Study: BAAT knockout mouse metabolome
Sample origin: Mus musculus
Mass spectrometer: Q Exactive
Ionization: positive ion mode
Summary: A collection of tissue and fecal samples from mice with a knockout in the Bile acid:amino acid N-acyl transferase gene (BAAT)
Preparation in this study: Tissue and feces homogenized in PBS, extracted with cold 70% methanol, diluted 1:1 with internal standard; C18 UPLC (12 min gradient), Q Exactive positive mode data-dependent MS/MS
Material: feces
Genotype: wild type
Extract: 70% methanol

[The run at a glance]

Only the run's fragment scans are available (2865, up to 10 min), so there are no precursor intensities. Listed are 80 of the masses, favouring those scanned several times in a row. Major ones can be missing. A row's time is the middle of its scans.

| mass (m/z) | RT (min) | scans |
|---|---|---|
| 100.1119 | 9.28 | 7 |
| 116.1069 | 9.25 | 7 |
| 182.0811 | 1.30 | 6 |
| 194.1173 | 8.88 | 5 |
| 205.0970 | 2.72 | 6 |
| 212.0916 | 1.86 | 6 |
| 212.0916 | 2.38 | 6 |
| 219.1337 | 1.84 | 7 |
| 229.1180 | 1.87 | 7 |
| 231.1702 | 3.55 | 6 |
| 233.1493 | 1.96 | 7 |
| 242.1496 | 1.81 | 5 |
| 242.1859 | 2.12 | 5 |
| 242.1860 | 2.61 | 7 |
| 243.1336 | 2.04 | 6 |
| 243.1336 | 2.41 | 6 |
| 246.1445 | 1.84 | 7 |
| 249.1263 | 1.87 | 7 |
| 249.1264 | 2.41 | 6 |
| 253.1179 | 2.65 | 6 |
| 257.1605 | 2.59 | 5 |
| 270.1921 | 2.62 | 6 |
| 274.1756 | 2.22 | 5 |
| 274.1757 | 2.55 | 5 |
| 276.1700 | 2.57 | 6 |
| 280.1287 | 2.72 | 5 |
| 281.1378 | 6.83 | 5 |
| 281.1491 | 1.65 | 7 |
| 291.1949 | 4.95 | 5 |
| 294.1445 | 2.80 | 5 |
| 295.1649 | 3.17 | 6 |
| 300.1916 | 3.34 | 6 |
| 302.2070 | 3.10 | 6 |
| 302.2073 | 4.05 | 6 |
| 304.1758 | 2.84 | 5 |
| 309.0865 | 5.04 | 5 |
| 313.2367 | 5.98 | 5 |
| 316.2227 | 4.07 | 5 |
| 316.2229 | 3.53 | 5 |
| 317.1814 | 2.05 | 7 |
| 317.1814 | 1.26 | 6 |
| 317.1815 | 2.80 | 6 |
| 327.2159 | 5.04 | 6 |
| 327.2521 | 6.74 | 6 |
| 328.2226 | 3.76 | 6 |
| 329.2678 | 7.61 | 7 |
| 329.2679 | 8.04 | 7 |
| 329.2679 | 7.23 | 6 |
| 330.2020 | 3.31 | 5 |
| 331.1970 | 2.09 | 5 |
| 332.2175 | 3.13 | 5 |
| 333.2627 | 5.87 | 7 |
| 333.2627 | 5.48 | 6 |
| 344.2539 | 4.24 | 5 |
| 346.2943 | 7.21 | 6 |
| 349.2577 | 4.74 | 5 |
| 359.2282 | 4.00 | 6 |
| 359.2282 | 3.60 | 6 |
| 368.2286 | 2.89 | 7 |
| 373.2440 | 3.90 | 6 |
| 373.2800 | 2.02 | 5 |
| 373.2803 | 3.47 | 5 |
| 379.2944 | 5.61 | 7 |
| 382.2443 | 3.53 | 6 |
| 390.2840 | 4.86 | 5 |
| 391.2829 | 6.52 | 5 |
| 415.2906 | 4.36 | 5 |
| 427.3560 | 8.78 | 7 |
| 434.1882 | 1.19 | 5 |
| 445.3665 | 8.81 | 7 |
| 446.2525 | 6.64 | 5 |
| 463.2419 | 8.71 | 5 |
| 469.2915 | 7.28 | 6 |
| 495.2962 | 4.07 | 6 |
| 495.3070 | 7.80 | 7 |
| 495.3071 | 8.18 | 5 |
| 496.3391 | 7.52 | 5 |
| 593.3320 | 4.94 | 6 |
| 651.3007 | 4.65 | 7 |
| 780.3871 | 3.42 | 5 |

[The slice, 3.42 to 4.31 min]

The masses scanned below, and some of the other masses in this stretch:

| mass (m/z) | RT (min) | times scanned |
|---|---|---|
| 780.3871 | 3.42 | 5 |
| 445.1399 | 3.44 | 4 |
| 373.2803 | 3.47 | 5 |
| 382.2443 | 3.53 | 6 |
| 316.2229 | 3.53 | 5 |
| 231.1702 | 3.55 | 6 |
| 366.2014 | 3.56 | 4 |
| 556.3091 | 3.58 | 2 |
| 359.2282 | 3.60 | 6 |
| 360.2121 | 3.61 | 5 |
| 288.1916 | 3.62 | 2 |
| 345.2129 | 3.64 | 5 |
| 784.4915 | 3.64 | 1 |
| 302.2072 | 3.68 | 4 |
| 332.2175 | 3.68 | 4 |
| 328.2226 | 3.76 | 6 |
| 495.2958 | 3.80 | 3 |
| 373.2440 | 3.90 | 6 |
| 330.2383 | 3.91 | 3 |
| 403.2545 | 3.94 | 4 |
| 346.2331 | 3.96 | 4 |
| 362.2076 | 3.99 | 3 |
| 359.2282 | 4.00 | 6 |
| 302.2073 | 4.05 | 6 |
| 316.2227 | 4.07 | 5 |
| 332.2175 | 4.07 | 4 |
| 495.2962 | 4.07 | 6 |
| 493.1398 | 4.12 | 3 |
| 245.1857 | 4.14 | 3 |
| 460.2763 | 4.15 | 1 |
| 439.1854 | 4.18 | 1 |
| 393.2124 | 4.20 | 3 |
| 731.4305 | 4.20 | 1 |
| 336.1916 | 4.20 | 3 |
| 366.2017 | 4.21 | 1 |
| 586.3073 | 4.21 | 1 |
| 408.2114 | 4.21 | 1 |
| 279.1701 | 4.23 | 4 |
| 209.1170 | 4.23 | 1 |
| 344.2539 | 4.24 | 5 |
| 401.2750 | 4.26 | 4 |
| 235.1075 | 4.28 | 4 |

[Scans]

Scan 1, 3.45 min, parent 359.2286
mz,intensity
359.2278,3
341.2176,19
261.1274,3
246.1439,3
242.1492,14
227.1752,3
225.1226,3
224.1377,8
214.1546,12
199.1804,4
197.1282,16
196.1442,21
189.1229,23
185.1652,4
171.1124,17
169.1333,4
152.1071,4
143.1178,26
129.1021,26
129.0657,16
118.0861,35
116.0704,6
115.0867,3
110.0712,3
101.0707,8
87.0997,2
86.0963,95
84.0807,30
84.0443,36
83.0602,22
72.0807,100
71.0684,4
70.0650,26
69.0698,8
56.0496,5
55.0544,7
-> Likely formula C16H30N4O5 ([M+H]+, ion C16H31N4O5+). Confidence 0.97.
Assigned peaks: 55.0544 C4H7+ | 56.0496 C3H6N+ | 69.0698 C5H9+ | 70.0650 C4H8N+ | 72.0807 C4H10N+ | 83.0602 C4H7N2+ | 84.0443 C4H6NO+ | 84.0807 C5H10N+ | 86.0963 C5H12N+ | 101.0707 C4H9N2O+ | 116.0704 C5H10NO2+ | 118.0861 C5H12NO2+ | 129.0657 C5H9N2O2+ | 129.1021 C6H13N2O+ | 143.1178 C7H15N2O+ | 171.1124 C8H15N2O2+ | 189.1229 C8H17N2O3+ | 196.1442 C10H18N3O+ | 197.1282 C10H17N2O2+ | 214.1546 C10H20N3O2+ | 242.1492 C11H20N3O3+ | 341.2176 C16H29N4O4+ | 359.2278 C16H31N4O5+ (precursor)
Possible structures for C16H30N4O5 [M+H]+ (probability): Gln-Leu-Val, CC(C)CC(NC(=O)C(N)CCC(N)=O)C(=O)NC(C(=O)O)C(C)C (12%) | Gln-Ile-Val, CCC(C)C(NC(=O)C(N)CCC(N)=O)C(=O)NC(C(=O)O)C(C)C (8%) | none of these (80%)

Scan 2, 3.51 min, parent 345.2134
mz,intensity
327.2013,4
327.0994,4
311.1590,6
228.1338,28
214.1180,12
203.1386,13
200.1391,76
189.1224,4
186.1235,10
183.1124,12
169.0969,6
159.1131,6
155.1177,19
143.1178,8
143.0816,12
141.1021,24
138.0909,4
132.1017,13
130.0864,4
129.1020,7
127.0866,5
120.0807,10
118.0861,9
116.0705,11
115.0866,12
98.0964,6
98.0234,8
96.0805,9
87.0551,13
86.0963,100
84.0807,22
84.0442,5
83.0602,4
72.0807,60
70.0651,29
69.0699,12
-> Likely formula C15H28N4O5 ([M+H]+, ion C15H29N4O5+). Confidence 0.93.
Assigned peaks: 69.0699 C5H9+ | 70.0651 C4H8N+ | 72.0807 C4H10N+ | 84.0442 C4H6NO+ | 84.0807 C5H10N+ | 86.0963 C5H12N+ | 87.0551 C3H7N2O+ | 96.0805 C6H10N+ | 98.0234 C4H4NO2+ | 98.0964 C6H12N+ | 115.0866 C5H11N2O+ | 116.0705 C5H10NO2+ | 118.0861 C5H12NO2+ | 120.0807 C8H10N+ | 127.0866 C6H11N2O+ | 129.1020 C6H13N2O+ | 132.1017 C6H14NO2+ | 141.1021 C7H13N2O+ | 143.0816 C6H11N2O2+ | 143.1178 C7H15N2O+ | 155.1177 C8H15N2O+ | 159.1131 C7H15N2O2+ | 169.0969 C8H13N2O2+ | 183.1124 C9H15N2O2+ | 186.1235 C8H16N3O2+ | 200.1391 C9H18N3O2+ | 203.1386 C9H19N2O3+ | 214.1180 C9H16N3O3+ | 228.1338 C10H18N3O3+ | 327.2013 C15H27N4O4+
Possible structures for C15H28N4O5 [M+H]+ (probability): Asn-Val-Ile, CCC(C)C(NC(=O)C(NC(=O)C(N)CC(N)=O)C(C)C)C(=O)O (11%) | Asn-Val-Leu, CC(C)CC(NC(=O)C(NC(=O)C(N)CC(N)=O)C(C)C)C(=O)O (5%) | none of these (84%)

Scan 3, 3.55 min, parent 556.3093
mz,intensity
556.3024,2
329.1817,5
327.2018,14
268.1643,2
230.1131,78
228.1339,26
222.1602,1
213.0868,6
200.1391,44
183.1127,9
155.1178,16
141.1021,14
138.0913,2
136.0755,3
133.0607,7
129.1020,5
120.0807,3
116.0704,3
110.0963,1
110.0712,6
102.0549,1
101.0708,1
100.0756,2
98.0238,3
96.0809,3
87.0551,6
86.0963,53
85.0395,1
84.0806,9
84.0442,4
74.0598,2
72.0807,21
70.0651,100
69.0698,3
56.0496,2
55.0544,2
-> Likely formula C24H41N7O8 ([M+H]+, ion C24H42N7O8+). Confidence 0.95.
Assigned peaks: 70.0651 C4H8N+ | 72.0807 C4H10N+ | 84.0806 C5H10N+ | 86.0963 C5H12N+ | 87.0551 C3H7N2O+ | 110.0712 C5H8N3+ | 129.1020 C6H13N2O+ | 133.0607 C4H9N2O3+ | 141.1021 C7H13N2O+ | 155.1178 C8H15N2O+ | 183.1127 C9H15N2O2+ | 200.1391 C9H18N3O2+ | 213.0868 C9H13N2O4+ | 228.1339 C10H18N3O3+ | 230.1131 C9H16N3O4+ | 329.1817 C14H25N4O5+ | 556.3024 C24H42N7O8+ (precursor)
Possible structures for C24H41N7O8 [M+H]+ (probability): CCC(C)C(NC(=O)C(N)CC(N)=O)C(=O)NC(C(=O)N1CCCC1C(=O)NC(CC(N)=O)C(=O)O)C(C)C (in silico) (12%) | CC(C)CC(NC(=O)C(N)CC(N)=O)C(=O)NC(C(=O)N1CCCC1C(=O)NC(CC(N)=O)C(=O)O)C(C)C (in silico) (3%) | none of these (85%)

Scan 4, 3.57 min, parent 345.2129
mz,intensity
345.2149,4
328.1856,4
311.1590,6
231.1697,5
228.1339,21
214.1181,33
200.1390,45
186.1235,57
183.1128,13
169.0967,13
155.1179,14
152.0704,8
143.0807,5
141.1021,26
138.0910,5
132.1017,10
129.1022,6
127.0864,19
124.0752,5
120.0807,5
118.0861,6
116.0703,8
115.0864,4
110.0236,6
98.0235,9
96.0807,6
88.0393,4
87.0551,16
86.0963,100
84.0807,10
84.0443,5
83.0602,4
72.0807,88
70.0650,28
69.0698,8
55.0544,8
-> Likely formula C15H28N4O5 ([M+H]+, ion C15H29N4O5+). Confidence 0.98.
Assigned peaks: 55.0544 C4H7+ | 69.0698 C5H9+ | 70.0650 C4H8N+ | 72.0807 C4H10N+ | 84.0443 C4H6NO+ | 84.0807 C5H10N+ | 86.0963 C5H12N+ | 87.0551 C3H7N2O+ | 96.0807 C6H10N+ | 98.0235 C4H4NO2+ | 110.0236 C5H4NO2+ | 115.0864 C5H11N2O+ | 116.0703 C5H10NO2+ | 118.0861 C5H12NO2+ | 120.0807 C8H10N+ | 124.0752 C7H10NO+ | 127.0864 C6H11N2O+ | 129.1022 C6H13N2O+ | 132.1017 C6H14NO2+ | 138.0910 C8H12NO+ | 141.1021 C7H13N2O+ | 143.0807 C6H11N2O2+ | 152.0704 C8H10NO2+ | 155.1179 C8H15N2O+ | 169.0967 C8H13N2O2+ | 183.1128 C9H15N2O2+ | 186.1235 C8H16N3O2+ | 200.1390 C9H18N3O2+ | 214.1181 C9H16N3O3+ | 228.1339 C10H18N3O3+ | 231.1697 C11H23N2O3+ | 345.2149 C15H29N4O5+ (precursor)
Possible structures for C15H28N4O5 [M+H]+ (probability): Asn-Val-Ile, CCC(C)C(NC(=O)C(NC(=O)C(N)CC(N)=O)C(C)C)C(=O)O (11%) | Asn-Val-Leu, CC(C)CC(NC(=O)C(NC(=O)C(N)CC(N)=O)C(C)C)C(=O)O (5%) | none of these (84%)

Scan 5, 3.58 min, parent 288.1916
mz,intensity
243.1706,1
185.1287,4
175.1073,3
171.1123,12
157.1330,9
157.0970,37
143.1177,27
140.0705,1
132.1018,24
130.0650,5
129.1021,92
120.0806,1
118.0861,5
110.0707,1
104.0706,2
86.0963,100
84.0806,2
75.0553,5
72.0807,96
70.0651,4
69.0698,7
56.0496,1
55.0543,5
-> Likely formula C13H25N3O4 ([M+H]+, ion C13H26N3O4+). Confidence 0.96. Class: Carboxylic acids and derivatives.
Assigned peaks: 55.0543 C4H7+ | 69.0698 C5H9+ | 72.0807 C4H10N+ | 75.0553 C2H7N2O+ | 86.0963 C5H12N+ | 118.0861 C5H12NO2+ | 129.1021 C6H13N2O+ | 130.0650 C9H8N+ | 132.1018 C6H14NO2+ | 143.1177 C7H15N2O+ | 157.0970 C7H13N2O2+ | 157.1330 C8H17N2O+ | 171.1123 C8H15N2O2+ | 185.1287 C9H17N2O2+
Possible structures for C13H25N3O4 [M+H]+ (probability): Gly-Val-Leu, CC(C)CC(NC(=O)C(NC(=O)CN)C(C)C)C(=O)O (32%) | Gly-Val-Ile, CCC(C)C(NC(=O)C(NC(=O)CN)C(C)C)C(=O)O (7%) | none of these (61%)

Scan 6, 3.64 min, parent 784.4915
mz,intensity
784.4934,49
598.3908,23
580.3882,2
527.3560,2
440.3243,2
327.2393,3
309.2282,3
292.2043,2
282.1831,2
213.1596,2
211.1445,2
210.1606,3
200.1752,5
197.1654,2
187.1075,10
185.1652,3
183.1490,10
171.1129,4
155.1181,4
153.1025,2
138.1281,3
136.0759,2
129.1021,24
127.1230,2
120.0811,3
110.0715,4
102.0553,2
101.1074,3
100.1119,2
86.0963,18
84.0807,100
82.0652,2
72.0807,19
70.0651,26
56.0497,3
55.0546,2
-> Low-mass fragments fit 129.1021 C6H13N2O+, 86.0963 C5H12N+, 84.0807 C5H10N+, 72.0807 C4H10N+, 70.0651 C4H8N+. Possible markers: 86.0963 (leucine or isoleucine immonium), 84.0807 (lysine or pipecolate immonium), 70.0651 (proline immonium).

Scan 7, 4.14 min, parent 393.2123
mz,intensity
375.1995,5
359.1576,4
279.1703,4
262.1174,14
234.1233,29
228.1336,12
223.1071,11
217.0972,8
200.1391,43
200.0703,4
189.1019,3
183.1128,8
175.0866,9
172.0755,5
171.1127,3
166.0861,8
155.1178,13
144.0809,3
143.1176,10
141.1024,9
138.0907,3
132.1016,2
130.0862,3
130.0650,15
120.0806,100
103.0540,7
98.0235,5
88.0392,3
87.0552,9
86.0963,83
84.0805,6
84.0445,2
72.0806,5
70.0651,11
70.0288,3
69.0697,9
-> Tentatively Asn-Ile-Phe, CCC(C)C(NC(=O)C(N)CC(N)=O)C(=O)NC(Cc1ccccc1)C(=O)O or a related isomer (C19H28N4O5, [M+H]+). Confidence 0.52. Class: Polypeptides.
Assigned peaks: 69.0697 C5H9+ | 70.0651 C4H8N+ | 72.0806 C4H10N+ | 84.0805 C5H10N+ | 86.0963 C5H12N+ | 87.0552 C3H7N2O+ | 98.0235 C4H4NO2+ | 103.0540 C8H7+ | 120.0806 C8H10N+ | 130.0650 C9H8N+ | 141.1024 C7H13N2O+ | 143.1176 C7H15N2O+ | 155.1178 C8H15N2O+ | 166.0861 C9H12NO2+ | 172.0755 C11H10NO+ | 175.0866 C10H11N2O+ | 183.1128 C9H15N2O2+ | 200.1391 C9H18N3O2+ | 217.0972 C12H13N2O2+ | 223.1071 C11H15N2O3+ | 228.1336 C10H18N3O3+ | 234.1233 C12H16N3O2+ | 262.1174 C13H16N3O3+
Possible structures for C19H28N4O5 [M+H]+ (probability): Asn-Ile-Phe, CCC(C)C(NC(=O)C(N)CC(N)=O)C(=O)NC(Cc1ccccc1)C(=O)O (9%) | Asn-Leu-Phe, CC(C)CC(NC(=O)C(N)CC(N)=O)C(=O)NC(Cc1ccccc1)C(=O)O (8%) | none of these (83%)

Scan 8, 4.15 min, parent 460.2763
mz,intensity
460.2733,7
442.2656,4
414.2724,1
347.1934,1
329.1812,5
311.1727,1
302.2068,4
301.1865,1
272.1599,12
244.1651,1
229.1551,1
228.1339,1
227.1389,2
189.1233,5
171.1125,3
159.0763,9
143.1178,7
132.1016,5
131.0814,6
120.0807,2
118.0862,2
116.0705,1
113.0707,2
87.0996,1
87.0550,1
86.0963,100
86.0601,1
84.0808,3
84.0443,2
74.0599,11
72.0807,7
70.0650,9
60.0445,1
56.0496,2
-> Best ion formula, uncertain: C20H38N5O7+. Confidence 0.81.
Assigned peaks: 70.0650 C4H8N+ | 72.0807 C4H10N+ | 74.0599 C3H8NO+ | 86.0963 C5H12N+ | 131.0814 C5H11N2O2+ | 132.1016 C6H14NO2+ | 143.1178 C7H15N2O+ | 159.0763 C6H11N2O3+ | 189.1233 C8H17N2O3+ | 272.1599 C12H22N3O4+ | 329.1812 C14H25N4O5+ | 442.2656 C20H36N5O6+ | 460.2733 C20H38N5O7+ (precursor)

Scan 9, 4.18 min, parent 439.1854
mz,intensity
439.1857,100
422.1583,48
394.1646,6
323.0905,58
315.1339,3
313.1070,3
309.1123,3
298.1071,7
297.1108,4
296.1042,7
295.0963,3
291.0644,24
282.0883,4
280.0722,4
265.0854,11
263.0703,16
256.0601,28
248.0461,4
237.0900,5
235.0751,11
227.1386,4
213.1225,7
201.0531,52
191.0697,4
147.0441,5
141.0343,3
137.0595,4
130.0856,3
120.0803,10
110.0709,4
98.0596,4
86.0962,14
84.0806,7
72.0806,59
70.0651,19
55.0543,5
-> Likely formula C24H26N2O6 ([M+H]+, ion C24H27N2O6+). This scan alone may not settle the call. Confidence 0.79.
Assigned peaks: 55.0543 C4H7+ | 70.0651 C4H8N+ | 72.0806 C4H10N+ | 84.0806 C5H10N+ | 86.0962 C5H12N+ | 98.0596 C5H8NO+ | 120.0803 C8H10N+ | 130.0856 C6H12NO2+ | 137.0595 C8H9O2+ | 147.0441 C9H7O2+ | 191.0697 C11H11O3+ | 213.1225 C10H17N2O3+ | 227.1386 C11H19N2O3+ | 235.0751 C16H11O2+ | 237.0900 C16H13O2+ | 256.0601 C14H10NO4+ | 263.0703 C17H11O3+ | 265.0854 C17H13O3+ | 291.0644 C18H11O4+ | 295.0963 C18H15O4+ | 296.1042 C18H16O4+• | 297.1108 C18H17O4+ | 298.1071 C17H16NO4+ | 309.1123 C19H17O4+ | 313.1070 C18H17O5+ | 315.1339 C17H19N2O4+ | 323.0905 C19H15O5+ | 394.1646 C23H24NO5+ | 422.1583 C24H24NO6+ | 439.1857 C24H27N2O6+ (precursor)

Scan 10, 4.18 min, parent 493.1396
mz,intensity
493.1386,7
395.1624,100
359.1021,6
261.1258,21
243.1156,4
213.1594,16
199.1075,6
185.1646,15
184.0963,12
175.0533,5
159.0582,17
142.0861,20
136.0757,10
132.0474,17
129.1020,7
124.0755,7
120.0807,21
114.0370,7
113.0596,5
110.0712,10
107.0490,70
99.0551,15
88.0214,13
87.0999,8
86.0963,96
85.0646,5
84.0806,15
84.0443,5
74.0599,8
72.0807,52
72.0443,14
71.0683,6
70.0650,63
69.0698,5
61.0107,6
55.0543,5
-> Likely formula C19H29N2O9PS ([M+H]+, ion C19H30N2O9PS+). Confidence 0.86.
Assigned peaks: 55.0543 C4H7+ | 61.0107 C2H5S+ | 69.0698 C5H9+ | 70.0650 C4H8N+ | 72.0443 C3H6NO+ | 72.0807 C4H10N+ | 74.0599 C3H8NO+ | 84.0443 C4H6NO+ | 84.0806 C5H10N+ | 85.0646 C5H9O+ | 86.0963 C5H12N+ | 88.0214 C3H6NS+ | 99.0551 C4H7N2O+ | 107.0490 C7H7O+ | 113.0596 C6H9O2+ | 114.0370 C5H8NS+ | 120.0807 C8H10N+ | 124.0755 C7H10NO+ | 129.1020 C6H13N2O+ | 132.0474 C5H10NOS+ | 136.0757 C8H10NO+ | 142.0861 C7H12NO2+ | 159.0582 C6H11N2OS+ | 184.0963 C9H14NO3+ | 185.1646 C10H21N2O+ | 199.1075 C9H15N2O3+ | 213.1594 C11H21N2O2+ | 261.1258 C11H21N2O3S+ | 359.1021 C11H24N2O7PS+ | 395.1624 C19H27N2O5S+ | 493.1386 C19H30N2O9PS+ (precursor)
Possible structures for C19H29N2O9PS [M+H]+ (probability): CC(C)(COP(=O)(O)O)C(O)C(=O)NCCC(=O)NCCSC(=O)Cc1ccc(O)cc1 (in silico) (20%) | none of these (80%)

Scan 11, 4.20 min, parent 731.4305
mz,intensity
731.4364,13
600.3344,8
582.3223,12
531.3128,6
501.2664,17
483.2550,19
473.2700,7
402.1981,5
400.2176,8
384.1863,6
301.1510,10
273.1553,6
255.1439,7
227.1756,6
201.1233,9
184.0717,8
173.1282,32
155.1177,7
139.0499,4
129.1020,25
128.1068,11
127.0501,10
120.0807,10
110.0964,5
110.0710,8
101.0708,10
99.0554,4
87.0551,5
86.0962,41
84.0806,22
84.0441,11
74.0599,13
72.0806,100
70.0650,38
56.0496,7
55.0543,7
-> Likely formula C32H58N8O11 ([M+H]+, ion C32H59N8O11+). Confidence 0.78.
Assigned peaks: 55.0543 C4H7+ | 56.0496 C3H6N+ | 70.0650 C4H8N+ | 72.0806 C4H10N+ | 74.0599 C3H8NO+ | 84.0441 C4H6NO+ | 84.0806 C5H10N+ | 86.0962 C5H12N+ | 87.0551 C3H7N2O+ | 99.0554 C4H7N2O+ | 101.0708 C4H9N2O+ | 110.0710 C5H8N3+ | 110.0964 C7H12N+ | 120.0807 C8H10N+ | 127.0501 C5H7N2O2+ | 128.1068 C7H14NO+ | 129.1020 C6H13N2O+ | 139.0499 C6H7N2O2+ | 155.1177 C8H15N2O+ | 173.1282 C8H17N2O2+ | 184.0717 C7H10N3O3+ | 201.1233 C9H17N2O3+ | 227.1756 C12H23N2O2+ | 273.1553 C11H21N4O4+ | 402.1981 C16H28N5O7+ | 501.2664 C21H37N6O8+ | 531.3128 C23H43N6O8+ | 582.3223 C26H44N7O8+ | 600.3344 C26H46N7O9+ | 731.4364 C32H59N8O11+ (precursor)

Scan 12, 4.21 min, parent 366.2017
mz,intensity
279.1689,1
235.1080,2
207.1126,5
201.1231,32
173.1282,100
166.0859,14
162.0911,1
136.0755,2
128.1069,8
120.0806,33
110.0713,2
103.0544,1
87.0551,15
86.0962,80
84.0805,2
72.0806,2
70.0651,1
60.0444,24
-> Tentatively Ser-Leu-Phe, CC(C)CC(NC(=O)C(N)CO)C(=O)NC(Cc1ccccc1)C(=O)O or a related isomer (C18H27N3O5, [M+H]+). Confidence 0.53. Class: Polypeptides.
Assigned peaks: 60.0444 C2H6NO+ | 86.0962 C5H12N+ | 87.0551 C3H7N2O+ | 120.0806 C8H10N+ | 128.1069 C7H14NO+ | 166.0859 C9H12NO2+ | 173.1282 C8H17N2O2+ | 201.1231 C9H17N2O3+ | 207.1126 C11H15N2O2+
Possible structures for C18H27N3O5 [M+H]+ (probability): Ser-Leu-Phe, CC(C)CC(NC(=O)C(N)CO)C(=O)NC(Cc1ccccc1)C(=O)O (26%) | Ser-Ile-Phe, CCC(C)C(NC(=O)C(N)CO)C(=O)NC(Cc1ccccc1)C(=O)O (7%) | none of these (67%)

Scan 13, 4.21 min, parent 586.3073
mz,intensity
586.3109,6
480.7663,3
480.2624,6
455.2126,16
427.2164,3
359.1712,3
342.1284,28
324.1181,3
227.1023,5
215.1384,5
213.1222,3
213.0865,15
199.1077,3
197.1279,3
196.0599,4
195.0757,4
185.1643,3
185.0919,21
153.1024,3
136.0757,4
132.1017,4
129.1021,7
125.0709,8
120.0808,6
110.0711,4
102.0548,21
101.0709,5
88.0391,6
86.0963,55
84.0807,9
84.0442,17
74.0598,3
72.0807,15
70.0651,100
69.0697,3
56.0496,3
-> Tentatively CCC(C)C(NC(=O)C(CC(=O)O)NC(=O)C(NC(=O)C1CCCN1C(=O)C(N)CCC(=O)O)C(C)CC)C(=O)O or a related isomer (C26H43N5O10, [M+H]+). Confidence 0.52. Class: Polypeptides.
Assigned peaks: 70.0651 C4H8N+ | 72.0807 C4H10N+ | 84.0442 C4H6NO+ | 84.0807 C5H10N+ | 86.0963 C5H12N+ | 88.0391 C3H6NO2+ | 101.0709 C4H9N2O+ | 102.0548 C4H8NO2+ | 120.0808 C8H10N+ | 125.0709 C6H9N2O+ | 129.1021 C6H13N2O+ | 132.1017 C6H14NO2+ | 185.0919 C8H13N2O3+ | 196.0599 C9H10NO4+ | 213.0865 C9H13N2O4+ | 215.1384 C10H19N2O3+ | 227.1023 C10H15N2O4+ | 342.1284 C14H20N3O7+ | 455.2126 C20H31N4O8+ | 586.3109 C26H44N5O10+ (precursor)

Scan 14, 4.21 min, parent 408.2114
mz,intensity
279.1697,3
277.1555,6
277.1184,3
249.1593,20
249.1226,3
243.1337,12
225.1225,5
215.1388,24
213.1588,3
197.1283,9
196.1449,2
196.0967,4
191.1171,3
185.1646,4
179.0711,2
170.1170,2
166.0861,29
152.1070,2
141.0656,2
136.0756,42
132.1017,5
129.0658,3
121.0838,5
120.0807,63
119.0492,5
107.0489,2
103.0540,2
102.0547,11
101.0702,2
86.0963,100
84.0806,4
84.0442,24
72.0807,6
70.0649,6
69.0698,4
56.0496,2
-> Likely formula C20H29N3O6 ([M+H]+, ion C20H30N3O6+). Confidence 0.98. Class: Polypeptides.
Assigned peaks: 69.0698 C5H9+ | 70.0649 C4H8N+ | 72.0807 C4H10N+ | 84.0442 C4H6NO+ | 84.0806 C5H10N+ | 86.0963 C5H12N+ | 102.0547 C4H8NO2+ | 119.0492 C8H7O+ | 120.0807 C8H10N+ | 132.1017 C6H14NO2+ | 136.0756 C8H10NO+ | 166.0861 C9H12NO2+ | 185.1646 C10H21N2O+ | 196.0967 C10H14NO3+ | 197.1283 C10H17N2O2+ | 215.1388 C10H19N2O3+ | 225.1225 C11H17N2O3+ | 243.1337 C11H19N2O4+ | 249.1593 C14H21N2O2+
Possible structures for C20H29N3O6 [M+H]+ (probability): Glu-Leu-Phe, CC(C)CC(NC(=O)C(N)CCC(=O)O)C(=O)NC(Cc1ccccc1)C(=O)O (8%) | Glu-Ile-Phe, CCC(C)C(NC(=O)C(N)CCC(=O)O)C(=O)NC(Cc1ccccc1)C(=O)O (3%) | none of these (89%)

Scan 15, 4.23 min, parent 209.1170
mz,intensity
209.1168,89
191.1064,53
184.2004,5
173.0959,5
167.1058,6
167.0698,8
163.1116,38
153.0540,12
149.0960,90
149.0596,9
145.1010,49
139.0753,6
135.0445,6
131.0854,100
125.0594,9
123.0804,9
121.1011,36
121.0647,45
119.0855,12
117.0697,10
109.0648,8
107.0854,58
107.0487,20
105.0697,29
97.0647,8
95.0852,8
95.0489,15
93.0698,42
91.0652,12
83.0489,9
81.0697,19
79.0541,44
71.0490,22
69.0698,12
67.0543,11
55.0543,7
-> Tentatively 12-hydroxyjasmonic acid, O=C(O)CC1CCC(=O)C1CC=CCCO or a related isomer (C12H18O4, [M+H-H2O]+). Confidence 0.64.
Assigned peaks: 55.0543 C4H7+ | 67.0543 C5H7+ | 69.0698 C5H9+ | 71.0490 C4H7O+ | 79.0541 C6H7+ | 81.0697 C6H9+ | 83.0489 C5H7O+ | 93.0698 C7H9+ | 95.0489 C6H7O+ | 95.0852 C7H11+ | 97.0647 C6H9O+ | 105.0697 C8H9+ | 107.0487 C7H7O+ | 107.0854 C8H11+ | 109.0648 C7H9O+ | 117.0697 C9H9+ | 119.0855 C9H11+ | 121.0647 C8H9O+ | 121.1011 C9H13+ | 123.0804 C8H11O+ | 125.0594 C7H9O2+ | 131.0854 C10H11+ | 135.0445 C8H7O2+ | 139.0753 C8H11O2+ | 145.1010 C11H13+ | 149.0596 C9H9O2+ | 149.0960 C10H13O+ | 153.0540 C8H9O3+ | 163.1116 C11H15O+ | 167.0698 C9H11O3+ | 167.1058 C10H15O2+ | 173.0959 C12H13O+ | 191.1064 C12H15O2+ | 209.1168 C12H17O3+ (precursor)
Possible structures for C12H18O4 [M+H-H2O]+ (probability): 12-hydroxyjasmonic acid, O=C(O)CC1CCC(=O)C1CC=CCCO (23%) | 4'-hydroxyjasmonic acid, CC(O)C=CCC1C(=O)CCC1CC(=O)O (6%) | none of these (71%)

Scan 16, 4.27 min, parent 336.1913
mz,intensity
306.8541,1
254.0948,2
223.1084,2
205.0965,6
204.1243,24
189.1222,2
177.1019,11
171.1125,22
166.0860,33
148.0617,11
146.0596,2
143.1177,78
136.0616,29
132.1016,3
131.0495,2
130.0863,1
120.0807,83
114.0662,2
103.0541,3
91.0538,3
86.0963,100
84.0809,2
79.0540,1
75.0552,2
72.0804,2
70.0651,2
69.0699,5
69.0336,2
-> Likely formula C17H25N3O4 ([M+H]+, ion C17H26N3O4+). Confidence 0.98.
Assigned peaks: 69.0699 C5H9+ | 86.0963 C5H12N+ | 120.0807 C8H10N+ | 143.1177 C7H15N2O+ | 166.0860 C9H12NO2+ | 171.1125 C8H15N2O2+ | 177.1019 C10H13N2O+ | 205.0965 C11H13N2O2+
Possible structures for C17H25N3O4 [M+H]+ (probability): Gly-Ile-Phe, CCC(C)C(NC(=O)CN)C(=O)NC(Cc1ccccc1)C(=O)O (22%) | Gly-Leu-Phe, CC(C)CC(NC(=O)CN)C(=O)NC(Cc1ccccc1)C(=O)O (19%) | none of these (59%)

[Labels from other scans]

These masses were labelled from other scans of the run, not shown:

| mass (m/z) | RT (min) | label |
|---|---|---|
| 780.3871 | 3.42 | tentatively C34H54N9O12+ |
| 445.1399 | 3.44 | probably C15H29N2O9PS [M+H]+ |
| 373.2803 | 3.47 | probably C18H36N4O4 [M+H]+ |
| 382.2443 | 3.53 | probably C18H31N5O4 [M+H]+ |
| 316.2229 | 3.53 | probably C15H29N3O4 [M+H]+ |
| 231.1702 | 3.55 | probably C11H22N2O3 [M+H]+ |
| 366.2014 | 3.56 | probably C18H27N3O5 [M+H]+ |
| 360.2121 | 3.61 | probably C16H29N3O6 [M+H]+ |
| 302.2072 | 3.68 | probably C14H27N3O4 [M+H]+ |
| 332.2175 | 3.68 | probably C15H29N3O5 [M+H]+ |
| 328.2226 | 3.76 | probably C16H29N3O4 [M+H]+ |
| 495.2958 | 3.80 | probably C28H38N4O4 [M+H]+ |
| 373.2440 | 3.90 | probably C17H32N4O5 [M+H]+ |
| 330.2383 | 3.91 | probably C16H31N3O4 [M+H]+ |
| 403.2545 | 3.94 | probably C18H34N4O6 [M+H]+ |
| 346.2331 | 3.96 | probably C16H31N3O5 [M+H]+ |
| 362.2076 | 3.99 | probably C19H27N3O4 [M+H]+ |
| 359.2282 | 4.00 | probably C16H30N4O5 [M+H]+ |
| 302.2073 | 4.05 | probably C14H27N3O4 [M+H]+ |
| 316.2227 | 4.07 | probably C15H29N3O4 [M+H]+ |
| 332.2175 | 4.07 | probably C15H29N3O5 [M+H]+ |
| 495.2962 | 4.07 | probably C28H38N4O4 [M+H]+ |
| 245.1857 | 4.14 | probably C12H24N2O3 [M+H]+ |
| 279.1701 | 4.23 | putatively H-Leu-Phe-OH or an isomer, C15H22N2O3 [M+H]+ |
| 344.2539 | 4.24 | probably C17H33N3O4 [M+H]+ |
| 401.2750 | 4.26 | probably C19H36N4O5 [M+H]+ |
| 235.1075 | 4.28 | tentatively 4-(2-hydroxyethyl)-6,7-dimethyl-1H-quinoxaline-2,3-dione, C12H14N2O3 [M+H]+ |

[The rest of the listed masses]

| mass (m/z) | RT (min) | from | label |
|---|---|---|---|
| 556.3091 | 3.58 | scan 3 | probably C24H41N7O8 [M+H]+ |
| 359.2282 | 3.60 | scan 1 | probably C16H30N4O5 [M+H]+ |
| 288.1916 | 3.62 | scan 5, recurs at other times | probably C13H25N3O4 [M+H]+ (perhaps background, or a peak's tail) |
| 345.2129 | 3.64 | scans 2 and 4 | probably C15H28N4O5 [M+H]+ |
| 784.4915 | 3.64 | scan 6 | no label |
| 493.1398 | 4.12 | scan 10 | probably C19H29N2O9PS [M+H]+ |
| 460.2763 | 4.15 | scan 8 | tentatively C20H38N5O7+ |
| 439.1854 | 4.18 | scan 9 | probably C24H26N2O6 [M+H]+ |
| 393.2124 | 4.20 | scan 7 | tentatively Asn-Ile-Phe or an isomer, C19H28N4O5 [M+H]+ |
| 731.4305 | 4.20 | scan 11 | probably C32H58N8O11 [M+H]+ |
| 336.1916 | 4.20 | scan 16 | probably C17H25N3O4 [M+H]+ |
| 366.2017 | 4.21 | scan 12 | tentatively Ser-Leu-Phe or an isomer, C18H27N3O5 [M+H]+ |
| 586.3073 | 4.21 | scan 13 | tentatively CCC(C)C(NC(=O)C(CC(=O)O)NC(=O)C(NC(=O)C1CCCN1C(=O)C(N)CCC(=O)O)C(C)CC)C(=O)O or an isomer, C26H43N5O10 [M+H]+ |
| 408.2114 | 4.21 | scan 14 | probably C20H29N3O6 [M+H]+ |
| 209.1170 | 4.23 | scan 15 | tentatively 12-hydroxyjasmonic acid or an isomer, C12H18O4 [M+H-H2O]+ |